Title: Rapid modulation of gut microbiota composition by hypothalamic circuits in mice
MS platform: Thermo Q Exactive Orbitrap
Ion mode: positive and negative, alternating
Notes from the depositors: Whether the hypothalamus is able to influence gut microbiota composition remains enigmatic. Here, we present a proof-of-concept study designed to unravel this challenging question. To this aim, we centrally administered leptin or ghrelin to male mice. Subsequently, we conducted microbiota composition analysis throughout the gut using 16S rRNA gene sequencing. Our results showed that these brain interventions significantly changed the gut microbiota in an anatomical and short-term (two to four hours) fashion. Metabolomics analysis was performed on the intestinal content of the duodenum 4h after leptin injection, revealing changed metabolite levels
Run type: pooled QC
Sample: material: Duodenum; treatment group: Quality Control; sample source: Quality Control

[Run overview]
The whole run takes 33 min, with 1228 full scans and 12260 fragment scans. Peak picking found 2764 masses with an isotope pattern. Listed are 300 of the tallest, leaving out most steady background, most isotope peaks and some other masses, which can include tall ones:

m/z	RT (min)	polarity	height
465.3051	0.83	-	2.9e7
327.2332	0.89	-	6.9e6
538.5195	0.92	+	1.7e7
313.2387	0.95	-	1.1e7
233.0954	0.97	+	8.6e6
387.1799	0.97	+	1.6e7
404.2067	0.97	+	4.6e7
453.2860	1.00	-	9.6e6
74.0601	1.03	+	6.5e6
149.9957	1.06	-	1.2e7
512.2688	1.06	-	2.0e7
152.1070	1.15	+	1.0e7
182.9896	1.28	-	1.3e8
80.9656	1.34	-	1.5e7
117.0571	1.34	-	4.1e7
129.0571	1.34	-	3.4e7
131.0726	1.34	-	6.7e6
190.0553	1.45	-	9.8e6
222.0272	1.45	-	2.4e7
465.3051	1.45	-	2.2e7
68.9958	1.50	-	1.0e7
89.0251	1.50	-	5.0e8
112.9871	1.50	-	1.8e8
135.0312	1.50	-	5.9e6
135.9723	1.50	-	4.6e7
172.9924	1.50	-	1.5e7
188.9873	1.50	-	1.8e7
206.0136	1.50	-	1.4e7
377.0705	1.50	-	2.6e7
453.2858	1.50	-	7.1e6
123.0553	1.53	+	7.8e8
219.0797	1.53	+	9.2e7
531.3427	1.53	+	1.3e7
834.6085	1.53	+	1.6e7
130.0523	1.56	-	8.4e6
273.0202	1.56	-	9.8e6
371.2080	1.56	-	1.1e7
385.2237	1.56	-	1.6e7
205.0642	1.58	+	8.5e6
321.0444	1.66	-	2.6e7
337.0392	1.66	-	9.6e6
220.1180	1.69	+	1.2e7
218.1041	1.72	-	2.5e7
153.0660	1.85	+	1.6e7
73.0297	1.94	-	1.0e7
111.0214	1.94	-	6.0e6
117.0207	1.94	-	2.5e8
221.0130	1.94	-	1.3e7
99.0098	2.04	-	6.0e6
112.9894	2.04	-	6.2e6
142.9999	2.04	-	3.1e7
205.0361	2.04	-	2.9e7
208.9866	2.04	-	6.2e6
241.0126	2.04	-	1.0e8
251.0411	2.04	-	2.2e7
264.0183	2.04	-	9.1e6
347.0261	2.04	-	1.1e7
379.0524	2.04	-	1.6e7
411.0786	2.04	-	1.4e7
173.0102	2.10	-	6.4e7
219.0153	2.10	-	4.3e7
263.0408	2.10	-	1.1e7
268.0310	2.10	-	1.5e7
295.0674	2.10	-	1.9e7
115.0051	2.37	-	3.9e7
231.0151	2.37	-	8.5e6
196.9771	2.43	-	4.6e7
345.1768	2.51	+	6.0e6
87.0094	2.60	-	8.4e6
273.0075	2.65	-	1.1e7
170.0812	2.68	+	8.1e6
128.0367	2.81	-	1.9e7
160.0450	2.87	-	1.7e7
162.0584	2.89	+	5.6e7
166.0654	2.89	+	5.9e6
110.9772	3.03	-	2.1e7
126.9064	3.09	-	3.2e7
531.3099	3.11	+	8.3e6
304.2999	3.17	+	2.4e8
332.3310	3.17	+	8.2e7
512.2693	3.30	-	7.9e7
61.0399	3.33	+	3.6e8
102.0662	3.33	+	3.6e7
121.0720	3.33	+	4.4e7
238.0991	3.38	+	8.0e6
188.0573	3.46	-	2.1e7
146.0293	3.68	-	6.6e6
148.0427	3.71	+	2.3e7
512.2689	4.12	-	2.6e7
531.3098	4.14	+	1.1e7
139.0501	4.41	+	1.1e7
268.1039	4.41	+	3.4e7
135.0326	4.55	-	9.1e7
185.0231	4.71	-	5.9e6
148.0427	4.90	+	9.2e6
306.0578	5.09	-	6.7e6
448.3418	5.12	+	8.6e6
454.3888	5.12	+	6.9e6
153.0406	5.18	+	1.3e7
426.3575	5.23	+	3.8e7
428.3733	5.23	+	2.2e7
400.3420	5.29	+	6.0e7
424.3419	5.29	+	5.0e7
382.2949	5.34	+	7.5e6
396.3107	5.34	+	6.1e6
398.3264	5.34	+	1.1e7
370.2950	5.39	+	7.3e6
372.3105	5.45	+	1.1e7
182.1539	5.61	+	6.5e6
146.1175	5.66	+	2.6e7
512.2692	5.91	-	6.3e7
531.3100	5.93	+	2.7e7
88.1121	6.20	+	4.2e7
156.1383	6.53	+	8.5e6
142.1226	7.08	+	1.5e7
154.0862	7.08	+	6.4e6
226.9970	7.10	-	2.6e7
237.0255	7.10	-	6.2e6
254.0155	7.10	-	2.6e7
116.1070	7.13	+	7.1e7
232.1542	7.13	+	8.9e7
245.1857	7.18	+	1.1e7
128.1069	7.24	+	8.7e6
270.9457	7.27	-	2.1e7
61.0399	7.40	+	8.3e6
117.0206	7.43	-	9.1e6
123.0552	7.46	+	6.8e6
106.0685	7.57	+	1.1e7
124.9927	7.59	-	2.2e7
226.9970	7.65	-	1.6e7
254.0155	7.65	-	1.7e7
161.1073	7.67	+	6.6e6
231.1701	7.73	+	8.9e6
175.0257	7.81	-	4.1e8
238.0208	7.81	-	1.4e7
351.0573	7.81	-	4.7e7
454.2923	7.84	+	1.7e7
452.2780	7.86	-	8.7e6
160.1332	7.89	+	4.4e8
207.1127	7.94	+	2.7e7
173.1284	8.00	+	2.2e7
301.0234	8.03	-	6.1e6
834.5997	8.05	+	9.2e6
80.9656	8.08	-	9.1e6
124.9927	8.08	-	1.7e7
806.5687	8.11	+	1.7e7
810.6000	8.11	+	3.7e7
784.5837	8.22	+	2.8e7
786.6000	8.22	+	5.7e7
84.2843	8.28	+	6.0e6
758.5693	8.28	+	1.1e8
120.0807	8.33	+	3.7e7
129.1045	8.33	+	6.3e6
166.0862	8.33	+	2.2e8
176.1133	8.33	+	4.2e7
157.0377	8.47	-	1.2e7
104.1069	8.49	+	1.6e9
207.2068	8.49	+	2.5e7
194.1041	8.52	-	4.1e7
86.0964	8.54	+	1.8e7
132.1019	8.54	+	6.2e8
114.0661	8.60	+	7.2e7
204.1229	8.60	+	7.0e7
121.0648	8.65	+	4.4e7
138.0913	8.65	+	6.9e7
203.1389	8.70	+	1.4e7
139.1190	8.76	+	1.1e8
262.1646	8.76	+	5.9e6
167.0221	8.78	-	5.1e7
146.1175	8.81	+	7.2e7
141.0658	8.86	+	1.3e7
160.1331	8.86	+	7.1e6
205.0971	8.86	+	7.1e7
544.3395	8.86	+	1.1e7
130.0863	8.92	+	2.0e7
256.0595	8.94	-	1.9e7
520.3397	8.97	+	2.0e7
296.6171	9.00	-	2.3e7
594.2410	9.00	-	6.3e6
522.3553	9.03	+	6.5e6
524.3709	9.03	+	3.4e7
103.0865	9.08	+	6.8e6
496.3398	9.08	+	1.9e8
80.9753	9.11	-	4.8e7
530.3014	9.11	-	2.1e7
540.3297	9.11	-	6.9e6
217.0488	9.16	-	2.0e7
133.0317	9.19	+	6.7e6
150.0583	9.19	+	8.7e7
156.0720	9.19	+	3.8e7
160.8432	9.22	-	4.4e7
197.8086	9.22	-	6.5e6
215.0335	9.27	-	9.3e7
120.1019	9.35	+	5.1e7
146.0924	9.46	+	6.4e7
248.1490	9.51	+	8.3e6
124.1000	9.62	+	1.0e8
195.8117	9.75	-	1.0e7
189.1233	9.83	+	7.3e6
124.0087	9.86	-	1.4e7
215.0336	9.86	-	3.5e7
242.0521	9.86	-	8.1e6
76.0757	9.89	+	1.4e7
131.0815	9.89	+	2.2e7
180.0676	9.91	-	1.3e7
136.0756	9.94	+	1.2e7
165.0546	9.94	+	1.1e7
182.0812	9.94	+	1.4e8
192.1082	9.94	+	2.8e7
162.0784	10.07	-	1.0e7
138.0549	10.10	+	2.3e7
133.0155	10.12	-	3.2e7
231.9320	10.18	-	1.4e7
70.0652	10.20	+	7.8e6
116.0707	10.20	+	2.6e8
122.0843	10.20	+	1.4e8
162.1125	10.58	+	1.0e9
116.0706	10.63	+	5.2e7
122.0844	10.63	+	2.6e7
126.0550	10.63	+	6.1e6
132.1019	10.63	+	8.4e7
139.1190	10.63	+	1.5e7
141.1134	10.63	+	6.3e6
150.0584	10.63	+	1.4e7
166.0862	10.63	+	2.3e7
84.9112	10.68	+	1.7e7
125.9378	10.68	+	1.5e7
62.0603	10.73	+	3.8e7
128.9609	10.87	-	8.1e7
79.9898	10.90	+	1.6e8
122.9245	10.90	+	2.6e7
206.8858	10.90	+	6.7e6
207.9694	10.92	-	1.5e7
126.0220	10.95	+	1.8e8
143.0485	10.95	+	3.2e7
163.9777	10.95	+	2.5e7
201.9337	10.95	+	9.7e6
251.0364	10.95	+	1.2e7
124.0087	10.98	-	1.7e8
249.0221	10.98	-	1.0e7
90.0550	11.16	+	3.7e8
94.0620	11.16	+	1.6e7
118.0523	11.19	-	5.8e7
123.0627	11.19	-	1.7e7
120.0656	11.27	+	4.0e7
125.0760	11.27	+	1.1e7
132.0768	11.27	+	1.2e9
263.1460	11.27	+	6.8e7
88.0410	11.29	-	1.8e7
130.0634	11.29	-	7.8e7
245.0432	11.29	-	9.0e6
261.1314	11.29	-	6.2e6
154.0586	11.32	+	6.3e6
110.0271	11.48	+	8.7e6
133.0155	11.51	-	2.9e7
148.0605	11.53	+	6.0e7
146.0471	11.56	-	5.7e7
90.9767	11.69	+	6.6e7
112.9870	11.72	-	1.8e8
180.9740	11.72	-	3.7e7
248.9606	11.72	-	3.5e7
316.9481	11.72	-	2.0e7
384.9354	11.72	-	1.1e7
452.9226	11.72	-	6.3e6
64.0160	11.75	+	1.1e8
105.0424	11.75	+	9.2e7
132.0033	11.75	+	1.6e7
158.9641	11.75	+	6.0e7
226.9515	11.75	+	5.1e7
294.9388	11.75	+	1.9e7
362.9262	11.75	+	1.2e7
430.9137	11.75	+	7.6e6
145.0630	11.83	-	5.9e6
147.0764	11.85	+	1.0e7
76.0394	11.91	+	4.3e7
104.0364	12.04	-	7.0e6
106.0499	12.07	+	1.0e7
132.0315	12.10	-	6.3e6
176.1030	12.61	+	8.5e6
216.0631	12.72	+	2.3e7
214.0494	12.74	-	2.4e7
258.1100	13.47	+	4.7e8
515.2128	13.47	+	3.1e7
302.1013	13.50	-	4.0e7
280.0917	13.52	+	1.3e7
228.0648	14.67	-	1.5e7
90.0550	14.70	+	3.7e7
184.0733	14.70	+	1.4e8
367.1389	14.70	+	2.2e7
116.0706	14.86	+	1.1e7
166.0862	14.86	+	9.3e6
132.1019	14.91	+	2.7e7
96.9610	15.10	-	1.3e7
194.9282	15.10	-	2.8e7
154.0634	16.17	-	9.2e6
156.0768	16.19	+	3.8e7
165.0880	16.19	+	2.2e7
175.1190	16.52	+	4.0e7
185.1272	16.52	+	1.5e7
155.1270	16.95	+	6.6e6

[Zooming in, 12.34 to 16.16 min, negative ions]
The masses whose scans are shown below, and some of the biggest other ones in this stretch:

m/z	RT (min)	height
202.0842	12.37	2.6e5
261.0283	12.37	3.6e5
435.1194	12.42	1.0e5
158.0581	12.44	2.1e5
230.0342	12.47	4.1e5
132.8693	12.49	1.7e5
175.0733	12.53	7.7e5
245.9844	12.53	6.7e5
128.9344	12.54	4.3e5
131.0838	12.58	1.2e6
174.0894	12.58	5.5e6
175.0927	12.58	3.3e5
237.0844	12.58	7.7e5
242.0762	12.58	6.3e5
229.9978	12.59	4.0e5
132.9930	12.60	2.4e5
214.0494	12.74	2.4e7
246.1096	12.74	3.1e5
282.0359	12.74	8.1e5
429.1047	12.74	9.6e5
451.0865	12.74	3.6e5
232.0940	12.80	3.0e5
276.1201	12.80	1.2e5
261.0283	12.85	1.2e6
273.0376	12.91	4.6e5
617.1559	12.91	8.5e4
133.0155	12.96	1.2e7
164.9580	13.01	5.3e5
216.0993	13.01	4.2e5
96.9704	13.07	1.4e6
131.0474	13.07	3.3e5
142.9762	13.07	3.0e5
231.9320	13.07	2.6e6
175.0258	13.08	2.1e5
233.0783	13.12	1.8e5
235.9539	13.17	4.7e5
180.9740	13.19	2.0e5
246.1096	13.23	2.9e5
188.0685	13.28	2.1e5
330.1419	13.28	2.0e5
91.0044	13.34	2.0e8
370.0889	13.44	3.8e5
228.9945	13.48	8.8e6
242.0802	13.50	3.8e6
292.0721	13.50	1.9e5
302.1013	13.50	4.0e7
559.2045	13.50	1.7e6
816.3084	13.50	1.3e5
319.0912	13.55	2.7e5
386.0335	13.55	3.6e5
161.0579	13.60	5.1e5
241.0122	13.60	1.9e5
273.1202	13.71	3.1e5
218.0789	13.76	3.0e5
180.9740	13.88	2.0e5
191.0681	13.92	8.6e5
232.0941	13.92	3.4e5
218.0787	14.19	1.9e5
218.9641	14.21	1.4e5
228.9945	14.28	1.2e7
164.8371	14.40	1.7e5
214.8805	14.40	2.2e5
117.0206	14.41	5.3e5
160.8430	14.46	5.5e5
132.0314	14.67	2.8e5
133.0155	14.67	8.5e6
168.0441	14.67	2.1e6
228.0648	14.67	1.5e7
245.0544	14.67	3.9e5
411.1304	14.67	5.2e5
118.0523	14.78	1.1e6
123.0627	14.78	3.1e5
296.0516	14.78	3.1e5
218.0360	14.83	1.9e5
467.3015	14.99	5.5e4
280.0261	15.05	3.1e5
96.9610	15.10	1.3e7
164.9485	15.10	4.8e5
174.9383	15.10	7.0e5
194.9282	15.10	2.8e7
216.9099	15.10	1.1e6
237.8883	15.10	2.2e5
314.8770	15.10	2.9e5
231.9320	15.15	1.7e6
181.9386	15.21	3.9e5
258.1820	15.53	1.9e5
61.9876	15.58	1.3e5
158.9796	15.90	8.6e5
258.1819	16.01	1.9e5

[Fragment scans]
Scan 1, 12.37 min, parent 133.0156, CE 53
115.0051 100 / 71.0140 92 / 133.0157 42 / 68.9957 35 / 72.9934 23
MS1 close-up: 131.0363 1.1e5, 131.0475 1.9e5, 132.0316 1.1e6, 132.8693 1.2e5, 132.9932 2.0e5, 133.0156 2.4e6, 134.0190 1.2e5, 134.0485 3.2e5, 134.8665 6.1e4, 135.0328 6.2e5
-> Best ion formula, uncertain: C5HN4O-. A better scan would help confirm this.

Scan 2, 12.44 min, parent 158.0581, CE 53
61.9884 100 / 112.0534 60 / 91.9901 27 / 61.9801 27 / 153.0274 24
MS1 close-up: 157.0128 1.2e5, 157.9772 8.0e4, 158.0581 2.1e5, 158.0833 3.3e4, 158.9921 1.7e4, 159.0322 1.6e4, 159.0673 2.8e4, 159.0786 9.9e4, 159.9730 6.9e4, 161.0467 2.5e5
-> Best ion formula, uncertain: C3H13NO4P-. A better scan would help confirm this.

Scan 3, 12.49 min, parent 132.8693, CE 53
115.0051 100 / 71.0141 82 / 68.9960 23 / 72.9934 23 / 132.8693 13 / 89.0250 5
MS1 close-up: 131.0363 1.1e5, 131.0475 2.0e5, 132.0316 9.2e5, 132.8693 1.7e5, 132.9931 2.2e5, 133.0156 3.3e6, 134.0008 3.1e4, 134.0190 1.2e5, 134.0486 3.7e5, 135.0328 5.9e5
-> Formula: undetermined. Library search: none. The spectrum may be mixed.

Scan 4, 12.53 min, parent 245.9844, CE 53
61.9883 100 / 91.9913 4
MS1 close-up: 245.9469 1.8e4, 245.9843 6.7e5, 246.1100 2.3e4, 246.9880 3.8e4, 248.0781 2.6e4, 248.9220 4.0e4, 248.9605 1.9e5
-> Ranked ion formulas (unconfirmed): C4H9NO7PS- 0.16. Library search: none.

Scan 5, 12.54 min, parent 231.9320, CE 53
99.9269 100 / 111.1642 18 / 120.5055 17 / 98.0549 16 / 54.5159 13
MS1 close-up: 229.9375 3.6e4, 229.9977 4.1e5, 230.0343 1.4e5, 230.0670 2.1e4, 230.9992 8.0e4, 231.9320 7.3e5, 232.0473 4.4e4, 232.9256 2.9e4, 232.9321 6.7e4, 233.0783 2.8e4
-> Reads as inorganic or metal-containing ion. A better scan would help confirm this. Estimated probability 0.78.

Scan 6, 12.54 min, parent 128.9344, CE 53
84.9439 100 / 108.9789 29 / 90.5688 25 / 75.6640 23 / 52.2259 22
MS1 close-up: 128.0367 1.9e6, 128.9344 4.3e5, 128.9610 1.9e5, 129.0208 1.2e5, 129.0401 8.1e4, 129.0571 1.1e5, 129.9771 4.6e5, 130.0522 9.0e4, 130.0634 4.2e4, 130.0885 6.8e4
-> Reads as inorganic or metal-containing ion. A better scan would help confirm this. Estimated probability 0.78. The spectrum may be mixed.

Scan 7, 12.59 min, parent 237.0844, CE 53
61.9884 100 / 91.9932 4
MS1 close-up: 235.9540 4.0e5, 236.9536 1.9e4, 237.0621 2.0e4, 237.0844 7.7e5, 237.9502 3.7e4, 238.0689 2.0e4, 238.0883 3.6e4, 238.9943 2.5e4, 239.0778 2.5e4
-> Ranked ion formulas (unconfirmed): C6H13N4O6- 0.11. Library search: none.

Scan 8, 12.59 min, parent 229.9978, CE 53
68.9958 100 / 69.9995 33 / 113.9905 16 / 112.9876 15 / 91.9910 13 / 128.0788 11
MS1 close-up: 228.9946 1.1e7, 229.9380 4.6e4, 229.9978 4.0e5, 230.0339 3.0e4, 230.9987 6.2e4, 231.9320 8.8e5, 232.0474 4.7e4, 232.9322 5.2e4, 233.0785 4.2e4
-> Best ion formula, uncertain: C4H3F6O4-. What was isolated is the M+1 isotope of that ion. Estimated probability 0.67.

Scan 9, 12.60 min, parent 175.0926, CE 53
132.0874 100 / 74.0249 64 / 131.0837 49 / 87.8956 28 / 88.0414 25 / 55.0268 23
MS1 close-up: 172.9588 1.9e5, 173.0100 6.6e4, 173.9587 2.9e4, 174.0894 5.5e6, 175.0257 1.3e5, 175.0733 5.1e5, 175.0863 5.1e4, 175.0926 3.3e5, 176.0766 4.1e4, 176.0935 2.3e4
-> Precursor loses HNCO to 132.0874. Formula: undetermined. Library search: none. The spectrum may be mixed.

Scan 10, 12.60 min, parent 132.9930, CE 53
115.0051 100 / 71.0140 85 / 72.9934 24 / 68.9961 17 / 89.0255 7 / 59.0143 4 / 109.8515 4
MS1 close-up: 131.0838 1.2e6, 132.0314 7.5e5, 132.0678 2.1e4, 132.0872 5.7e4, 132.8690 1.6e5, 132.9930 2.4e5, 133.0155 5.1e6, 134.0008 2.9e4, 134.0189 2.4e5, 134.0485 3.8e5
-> Low-mass fragments fit 71.0140 C3H3O2-. Formula: undetermined. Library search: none. The spectrum may be mixed.

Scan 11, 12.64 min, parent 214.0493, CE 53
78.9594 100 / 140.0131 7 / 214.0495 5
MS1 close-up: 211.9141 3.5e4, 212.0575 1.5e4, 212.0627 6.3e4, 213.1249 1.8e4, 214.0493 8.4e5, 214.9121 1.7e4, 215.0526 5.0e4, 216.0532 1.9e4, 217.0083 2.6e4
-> [M-H]- of C5H14NO6P, probably glycerol-3-phosphoethanolamine, NCCOP(=O)(O)OCC(O)CO. Estimated probability 0.77.
Ranked candidates for C5H14NO6P [M-H]-:
- glycerol-3-phosphoethanolamine, NCCOP(=O)(O)OCC(O)CO (0.77)
- NCCOP(=O)(O)OC(CO)CO (in silico) (0.03)
- not listed (0.20)
Assigned peaks:
- m/z 78.9594 O3P- metaphosphate
- m/z 214.0495 precursor

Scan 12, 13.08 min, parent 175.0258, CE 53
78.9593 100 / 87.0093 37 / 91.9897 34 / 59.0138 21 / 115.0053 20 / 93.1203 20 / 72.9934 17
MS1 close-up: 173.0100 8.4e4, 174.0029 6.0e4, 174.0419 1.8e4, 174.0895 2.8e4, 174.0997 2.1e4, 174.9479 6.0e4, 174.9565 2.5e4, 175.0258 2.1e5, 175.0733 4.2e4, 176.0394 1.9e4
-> Precursor loses C2H4O2 to 115.0053. Low-mass fragments fit 87.0093 C3H3O3-, 72.9934 C2HO3-, 59.0138 C2H3O2-. Formula: undetermined. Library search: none.

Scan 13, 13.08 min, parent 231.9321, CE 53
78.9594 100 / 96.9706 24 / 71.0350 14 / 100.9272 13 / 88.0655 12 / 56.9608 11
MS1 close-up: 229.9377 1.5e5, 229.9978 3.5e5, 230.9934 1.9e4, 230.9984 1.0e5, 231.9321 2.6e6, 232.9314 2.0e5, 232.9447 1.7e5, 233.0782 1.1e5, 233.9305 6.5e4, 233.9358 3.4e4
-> Reads as inorganic or metal-containing ion. A better scan would help confirm this. Estimated probability 0.78.

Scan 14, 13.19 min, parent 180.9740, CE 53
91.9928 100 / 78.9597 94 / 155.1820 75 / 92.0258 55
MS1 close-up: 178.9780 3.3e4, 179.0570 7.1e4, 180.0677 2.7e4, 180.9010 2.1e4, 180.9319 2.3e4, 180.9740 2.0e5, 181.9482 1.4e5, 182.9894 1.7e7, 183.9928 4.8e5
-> Reads as inorganic or metal-containing ion. A better scan would help confirm this. Estimated probability 0.76.

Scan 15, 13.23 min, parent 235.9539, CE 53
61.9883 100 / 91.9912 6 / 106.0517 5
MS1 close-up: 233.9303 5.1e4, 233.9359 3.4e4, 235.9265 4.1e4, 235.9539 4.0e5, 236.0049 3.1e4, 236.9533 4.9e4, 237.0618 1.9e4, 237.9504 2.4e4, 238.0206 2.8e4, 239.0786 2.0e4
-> Ranked ion formulas (unconfirmed): C5H3ClN3O4S- 0.12. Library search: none.

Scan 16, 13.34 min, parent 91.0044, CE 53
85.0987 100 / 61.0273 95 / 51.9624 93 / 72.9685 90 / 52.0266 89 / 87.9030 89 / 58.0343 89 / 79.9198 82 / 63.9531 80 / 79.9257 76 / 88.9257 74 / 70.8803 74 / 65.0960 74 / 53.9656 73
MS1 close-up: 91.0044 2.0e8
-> Reads as inorganic or metal-containing ion. Estimated probability 0.65.

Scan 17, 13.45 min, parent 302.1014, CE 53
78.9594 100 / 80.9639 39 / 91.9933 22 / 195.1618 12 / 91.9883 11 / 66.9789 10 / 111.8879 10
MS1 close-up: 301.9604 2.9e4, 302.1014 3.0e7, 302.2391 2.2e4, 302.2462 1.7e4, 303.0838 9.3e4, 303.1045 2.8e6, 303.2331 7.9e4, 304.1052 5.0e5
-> Likely formula C7H18NO6P ([M+CH3COO]-, ion C9H21NO8P-). This ion alone may not settle the call. Estimated probability 0.79.
Assigned peaks:
- m/z 78.9594 O3P-

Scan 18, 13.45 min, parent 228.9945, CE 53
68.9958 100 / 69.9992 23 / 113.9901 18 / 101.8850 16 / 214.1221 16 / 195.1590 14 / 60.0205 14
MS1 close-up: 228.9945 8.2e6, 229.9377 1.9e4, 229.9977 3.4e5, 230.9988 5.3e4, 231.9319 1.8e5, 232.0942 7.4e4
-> Best ion formula, uncertain: C4H3F6O4-. A better scan would help confirm this. Much of the strong signal is not assigned to this ion.

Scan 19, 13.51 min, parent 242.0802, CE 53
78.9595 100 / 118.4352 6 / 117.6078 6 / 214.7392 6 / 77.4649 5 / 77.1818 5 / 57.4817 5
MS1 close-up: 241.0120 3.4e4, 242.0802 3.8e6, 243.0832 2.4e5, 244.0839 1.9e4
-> Comes out with scan 17, and together they fit one molecule, C7H18NO6P, as [M+CH3COO]- there and [M-H]- here. That would make the ion C7H17NO6P-.
Assigned peaks:
- m/z 78.9595 O3P-

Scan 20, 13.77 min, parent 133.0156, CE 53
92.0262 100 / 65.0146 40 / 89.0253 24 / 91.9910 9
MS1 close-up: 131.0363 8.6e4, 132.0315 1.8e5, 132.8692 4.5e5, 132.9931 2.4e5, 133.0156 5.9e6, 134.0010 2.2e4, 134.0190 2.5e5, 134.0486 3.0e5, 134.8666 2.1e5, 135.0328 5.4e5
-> Best ion formula, uncertain: C5HN4O-. Much of the strong signal is not assigned to this ion.

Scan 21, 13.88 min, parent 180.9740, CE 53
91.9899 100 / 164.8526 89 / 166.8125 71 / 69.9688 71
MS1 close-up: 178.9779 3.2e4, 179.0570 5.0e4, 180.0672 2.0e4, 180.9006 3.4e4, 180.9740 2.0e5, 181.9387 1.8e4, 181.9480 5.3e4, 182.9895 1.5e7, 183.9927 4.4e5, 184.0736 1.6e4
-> Reads as inorganic or metal-containing ion. Estimated probability 0.65.

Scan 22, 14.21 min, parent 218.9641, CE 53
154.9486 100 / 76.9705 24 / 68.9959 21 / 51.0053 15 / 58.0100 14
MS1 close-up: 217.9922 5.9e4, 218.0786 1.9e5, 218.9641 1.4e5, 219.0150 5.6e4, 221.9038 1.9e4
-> Best ion formula, uncertain: C3H7O7S2-. A better scan would help confirm this. Estimated probability 0.77.
Assigned peaks:
- m/z 76.9705 CHO2S-
- m/z 154.9486 C2H3O4S2-

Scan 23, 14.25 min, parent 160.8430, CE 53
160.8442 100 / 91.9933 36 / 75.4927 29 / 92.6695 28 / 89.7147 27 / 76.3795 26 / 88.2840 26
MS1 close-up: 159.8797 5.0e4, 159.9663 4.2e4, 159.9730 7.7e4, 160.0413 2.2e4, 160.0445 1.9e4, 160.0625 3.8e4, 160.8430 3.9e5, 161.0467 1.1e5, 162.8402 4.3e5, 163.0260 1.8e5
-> Reads as inorganic or metal-containing ion. A better scan would help confirm this. Estimated probability 0.77.

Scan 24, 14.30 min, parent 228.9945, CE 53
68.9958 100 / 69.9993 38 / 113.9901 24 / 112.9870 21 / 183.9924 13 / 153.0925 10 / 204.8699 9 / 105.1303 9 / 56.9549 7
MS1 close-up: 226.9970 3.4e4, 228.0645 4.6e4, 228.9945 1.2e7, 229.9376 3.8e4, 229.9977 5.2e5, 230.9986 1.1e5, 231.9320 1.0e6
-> Ion formula C4H3F6O4-; adduct and structure open. A better scan would help confirm this.

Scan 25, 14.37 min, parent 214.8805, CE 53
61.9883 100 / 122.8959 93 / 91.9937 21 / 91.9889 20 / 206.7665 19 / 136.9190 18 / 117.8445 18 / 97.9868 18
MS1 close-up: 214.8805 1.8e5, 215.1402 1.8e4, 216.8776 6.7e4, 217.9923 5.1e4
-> Reads as inorganic or metal-containing ion. A better scan would help confirm this. Estimated probability 0.73.

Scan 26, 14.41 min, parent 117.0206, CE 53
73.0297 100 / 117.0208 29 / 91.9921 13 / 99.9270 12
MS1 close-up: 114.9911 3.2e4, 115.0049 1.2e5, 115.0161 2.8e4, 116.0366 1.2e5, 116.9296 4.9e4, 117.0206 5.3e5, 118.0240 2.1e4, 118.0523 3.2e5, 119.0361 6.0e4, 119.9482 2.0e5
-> Best ion formula, uncertain: C5HN4-. This ion alone may not settle the call.

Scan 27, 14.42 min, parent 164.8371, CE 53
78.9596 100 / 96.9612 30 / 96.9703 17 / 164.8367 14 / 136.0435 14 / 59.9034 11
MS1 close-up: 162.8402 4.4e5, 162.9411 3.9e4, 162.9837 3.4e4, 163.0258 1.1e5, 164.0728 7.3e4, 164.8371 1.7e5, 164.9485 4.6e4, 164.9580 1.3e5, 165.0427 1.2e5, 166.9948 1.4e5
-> Reads as inorganic or metal-containing ion. Estimated probability 0.65. The spectrum may be mixed.

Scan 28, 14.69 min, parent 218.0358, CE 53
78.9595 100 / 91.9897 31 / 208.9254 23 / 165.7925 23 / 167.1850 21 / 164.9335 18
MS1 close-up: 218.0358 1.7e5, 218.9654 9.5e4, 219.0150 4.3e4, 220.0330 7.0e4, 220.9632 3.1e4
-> Reads as inorganic or metal-containing ion. Estimated probability 0.65.

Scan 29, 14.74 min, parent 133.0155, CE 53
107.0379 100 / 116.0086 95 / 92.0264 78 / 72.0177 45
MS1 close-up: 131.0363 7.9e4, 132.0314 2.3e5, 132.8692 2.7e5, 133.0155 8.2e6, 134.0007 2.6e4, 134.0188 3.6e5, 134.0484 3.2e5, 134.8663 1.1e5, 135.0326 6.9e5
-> Best ion formula, uncertain: C5HN4O-. A better scan would help confirm this. Much of the strong signal is not assigned to this ion.

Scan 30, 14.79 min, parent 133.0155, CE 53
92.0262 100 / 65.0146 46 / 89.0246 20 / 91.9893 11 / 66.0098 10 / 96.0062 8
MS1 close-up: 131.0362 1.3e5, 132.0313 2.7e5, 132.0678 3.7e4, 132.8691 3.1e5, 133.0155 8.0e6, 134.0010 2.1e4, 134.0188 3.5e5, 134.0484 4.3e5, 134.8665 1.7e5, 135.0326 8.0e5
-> Best ion formula, uncertain: C5HN4O-. Much of the strong signal is not assigned to this ion.

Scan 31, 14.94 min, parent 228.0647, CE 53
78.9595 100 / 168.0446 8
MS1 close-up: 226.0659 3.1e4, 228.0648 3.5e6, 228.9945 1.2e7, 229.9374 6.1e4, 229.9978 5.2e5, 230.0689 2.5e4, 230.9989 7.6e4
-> [M+HCOO]- of C5H14NO4P, probably Phosphocholine, C[N+](C)(C)CCOP(=O)([O-])O. A better scan would help confirm this. Estimated probability 0.82.
Ranked candidates:
- Phosphocholine, C[N+](C)(C)CCOP(=O)([O-])O as [M+HCOO]- (0.82)
- Demanyl phosphate, CN(C)CCOP(=O)(O)O as [M+CH3COO]- (0.03)
- not listed (0.15)
Assigned peaks:
- m/z 78.9595 O3P- metaphosphate

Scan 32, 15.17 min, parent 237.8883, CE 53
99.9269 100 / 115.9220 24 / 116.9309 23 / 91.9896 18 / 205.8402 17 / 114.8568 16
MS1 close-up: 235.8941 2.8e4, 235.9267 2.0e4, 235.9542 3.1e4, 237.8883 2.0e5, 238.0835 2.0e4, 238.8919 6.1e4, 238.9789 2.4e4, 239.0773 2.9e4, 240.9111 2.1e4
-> Reads as inorganic or metal-containing ion. Estimated probability 0.80.

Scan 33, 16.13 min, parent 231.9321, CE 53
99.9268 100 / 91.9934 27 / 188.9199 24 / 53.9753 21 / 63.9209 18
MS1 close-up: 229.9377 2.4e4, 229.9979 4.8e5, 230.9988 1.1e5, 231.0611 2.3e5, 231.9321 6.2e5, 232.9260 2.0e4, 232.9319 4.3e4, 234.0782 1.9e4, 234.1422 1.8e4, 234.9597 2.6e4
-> Reads as inorganic or metal-containing ion. Estimated probability 0.65.

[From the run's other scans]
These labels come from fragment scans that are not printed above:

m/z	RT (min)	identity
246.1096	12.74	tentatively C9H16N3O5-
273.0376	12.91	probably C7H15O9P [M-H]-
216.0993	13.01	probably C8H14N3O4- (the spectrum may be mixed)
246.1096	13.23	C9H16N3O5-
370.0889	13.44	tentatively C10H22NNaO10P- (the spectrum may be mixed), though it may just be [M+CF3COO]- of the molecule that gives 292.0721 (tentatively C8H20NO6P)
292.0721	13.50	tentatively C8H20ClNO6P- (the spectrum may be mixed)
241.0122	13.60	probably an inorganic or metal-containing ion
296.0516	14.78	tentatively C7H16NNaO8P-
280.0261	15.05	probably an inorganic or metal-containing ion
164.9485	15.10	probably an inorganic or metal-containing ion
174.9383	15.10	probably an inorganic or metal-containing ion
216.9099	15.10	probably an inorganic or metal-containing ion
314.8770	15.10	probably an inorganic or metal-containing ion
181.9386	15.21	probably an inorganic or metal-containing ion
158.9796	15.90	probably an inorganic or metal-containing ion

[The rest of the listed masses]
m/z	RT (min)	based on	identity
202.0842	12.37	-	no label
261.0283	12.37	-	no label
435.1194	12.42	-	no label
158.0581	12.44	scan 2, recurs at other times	tentatively C3H13NO4P- (perhaps background, or a peak's tail)
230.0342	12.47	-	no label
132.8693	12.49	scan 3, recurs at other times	no label (perhaps background, or a peak's tail)
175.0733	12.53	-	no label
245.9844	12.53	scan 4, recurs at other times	no label (perhaps background, or a peak's tail)
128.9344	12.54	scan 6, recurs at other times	probably an inorganic or metal-containing ion (perhaps background, or a peak's tail)
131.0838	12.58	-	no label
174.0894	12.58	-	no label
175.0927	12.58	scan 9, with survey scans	probably an isotope peak of 174.0894
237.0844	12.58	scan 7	no label
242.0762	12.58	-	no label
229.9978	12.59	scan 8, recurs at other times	perhaps an isotope peak of C4H3F6O4- (perhaps background, or a peak's tail)
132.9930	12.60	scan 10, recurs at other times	no label (perhaps background, or a peak's tail)
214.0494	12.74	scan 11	likely glycerol-3-phosphoethanolamine, C5H14NO6P [M-H]-
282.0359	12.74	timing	probably [M-H+HCOONa]- of the molecule that gives 214.0494 (likely glycerol-3-phosphoethanolamine)
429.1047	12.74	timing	probably [2M-H]- of the molecule that gives 214.0494 (likely glycerol-3-phosphoethanolamine)
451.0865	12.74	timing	probably [2M+Na-2H]- of the molecule that gives 214.0494 (likely glycerol-3-phosphoethanolamine)
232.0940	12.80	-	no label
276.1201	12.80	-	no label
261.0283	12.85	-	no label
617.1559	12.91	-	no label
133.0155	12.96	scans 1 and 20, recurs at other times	tentatively C5HN4O- (perhaps background, or a peak's tail)
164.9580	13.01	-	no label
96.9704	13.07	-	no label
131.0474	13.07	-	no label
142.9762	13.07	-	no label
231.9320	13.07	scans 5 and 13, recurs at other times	probably an inorganic or metal-containing ion (perhaps background, or a peak's tail)
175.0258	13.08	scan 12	no label
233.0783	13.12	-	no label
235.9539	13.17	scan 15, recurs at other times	no label (perhaps background, or a peak's tail)
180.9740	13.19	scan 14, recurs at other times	probably an inorganic or metal-containing ion (perhaps background, or a peak's tail)
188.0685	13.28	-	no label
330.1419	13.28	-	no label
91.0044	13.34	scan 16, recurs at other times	probably an inorganic or metal-containing ion (perhaps background, or a peak's tail)
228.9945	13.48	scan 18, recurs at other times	tentatively C4H3F6O4- (the spectrum may be mixed) (perhaps background, or a peak's tail)
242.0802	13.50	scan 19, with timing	probably [M-H]- of the molecule that gives 302.1013 (C7H18NO6P)
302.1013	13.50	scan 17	probably C7H18NO6P [M+CH3COO]-
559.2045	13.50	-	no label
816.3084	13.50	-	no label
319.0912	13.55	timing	probably [M+NO3]- of the molecule that gives 292.0721 (tentatively C8H20NO6P)
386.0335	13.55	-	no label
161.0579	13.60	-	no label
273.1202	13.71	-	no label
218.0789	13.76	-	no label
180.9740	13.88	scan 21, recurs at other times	probably an inorganic or metal-containing ion (perhaps background, or a peak's tail)
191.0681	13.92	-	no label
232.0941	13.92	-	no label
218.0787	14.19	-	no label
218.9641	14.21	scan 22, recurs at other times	tentatively C3H7O7S2- (perhaps background, or a peak's tail)
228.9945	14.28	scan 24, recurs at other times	probably C4H3F6O4- (perhaps background, or a peak's tail)
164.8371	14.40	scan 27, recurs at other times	probably an inorganic or metal-containing ion (perhaps background, or a peak's tail)
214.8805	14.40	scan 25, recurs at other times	probably an inorganic or metal-containing ion (perhaps background, or a peak's tail)
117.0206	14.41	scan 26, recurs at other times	tentatively C5HN4- (perhaps background, or a peak's tail)
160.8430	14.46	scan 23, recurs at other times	probably an inorganic or metal-containing ion (perhaps background, or a peak's tail)
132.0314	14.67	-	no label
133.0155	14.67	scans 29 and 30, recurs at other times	tentatively C5HN4O- (the spectrum may be mixed) (perhaps background, or a peak's tail)
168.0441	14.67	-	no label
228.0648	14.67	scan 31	likely Phosphocholine, C5H14NO4P [M+HCOO]-
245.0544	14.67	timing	probably [M+NO3]- of the molecule that gives 228.0648 (likely Phosphocholine)
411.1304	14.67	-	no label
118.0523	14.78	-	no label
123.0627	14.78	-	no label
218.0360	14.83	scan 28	probably an inorganic or metal-containing ion
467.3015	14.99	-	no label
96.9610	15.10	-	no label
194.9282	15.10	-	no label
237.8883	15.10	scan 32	probably an inorganic or metal-containing ion
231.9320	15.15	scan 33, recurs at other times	probably an inorganic or metal-containing ion (perhaps background, or a peak's tail)
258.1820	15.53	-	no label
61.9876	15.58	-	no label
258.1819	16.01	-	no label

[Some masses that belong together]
- At 12.74 min, 4 masses probably come from one molecule, likely glycerol-3-phosphoethanolamine (C5H14NO6P): 214.0494 [M-H]-, 282.0359 [M-H+HCOONa]-, 429.1047 [2M-H]- and 451.0865 [2M+Na-2H]-.
- At 13.50 min, 2 masses probably come from one molecule, C7H18NO6P: 302.1013 [M+CH3COO]- and 242.0802 [M-H]-.
- At 13.50 min, 2 masses probably come from one molecule, C8H20NO6P: 292.0721 [M+Cl]- and 319.0912 [M+NO3]-.
- At 14.67 min, 2 masses probably come from one molecule, likely Phosphocholine (C5H14NO4P): 228.0648 [M+HCOO]- and 245.0544 [M+NO3]-.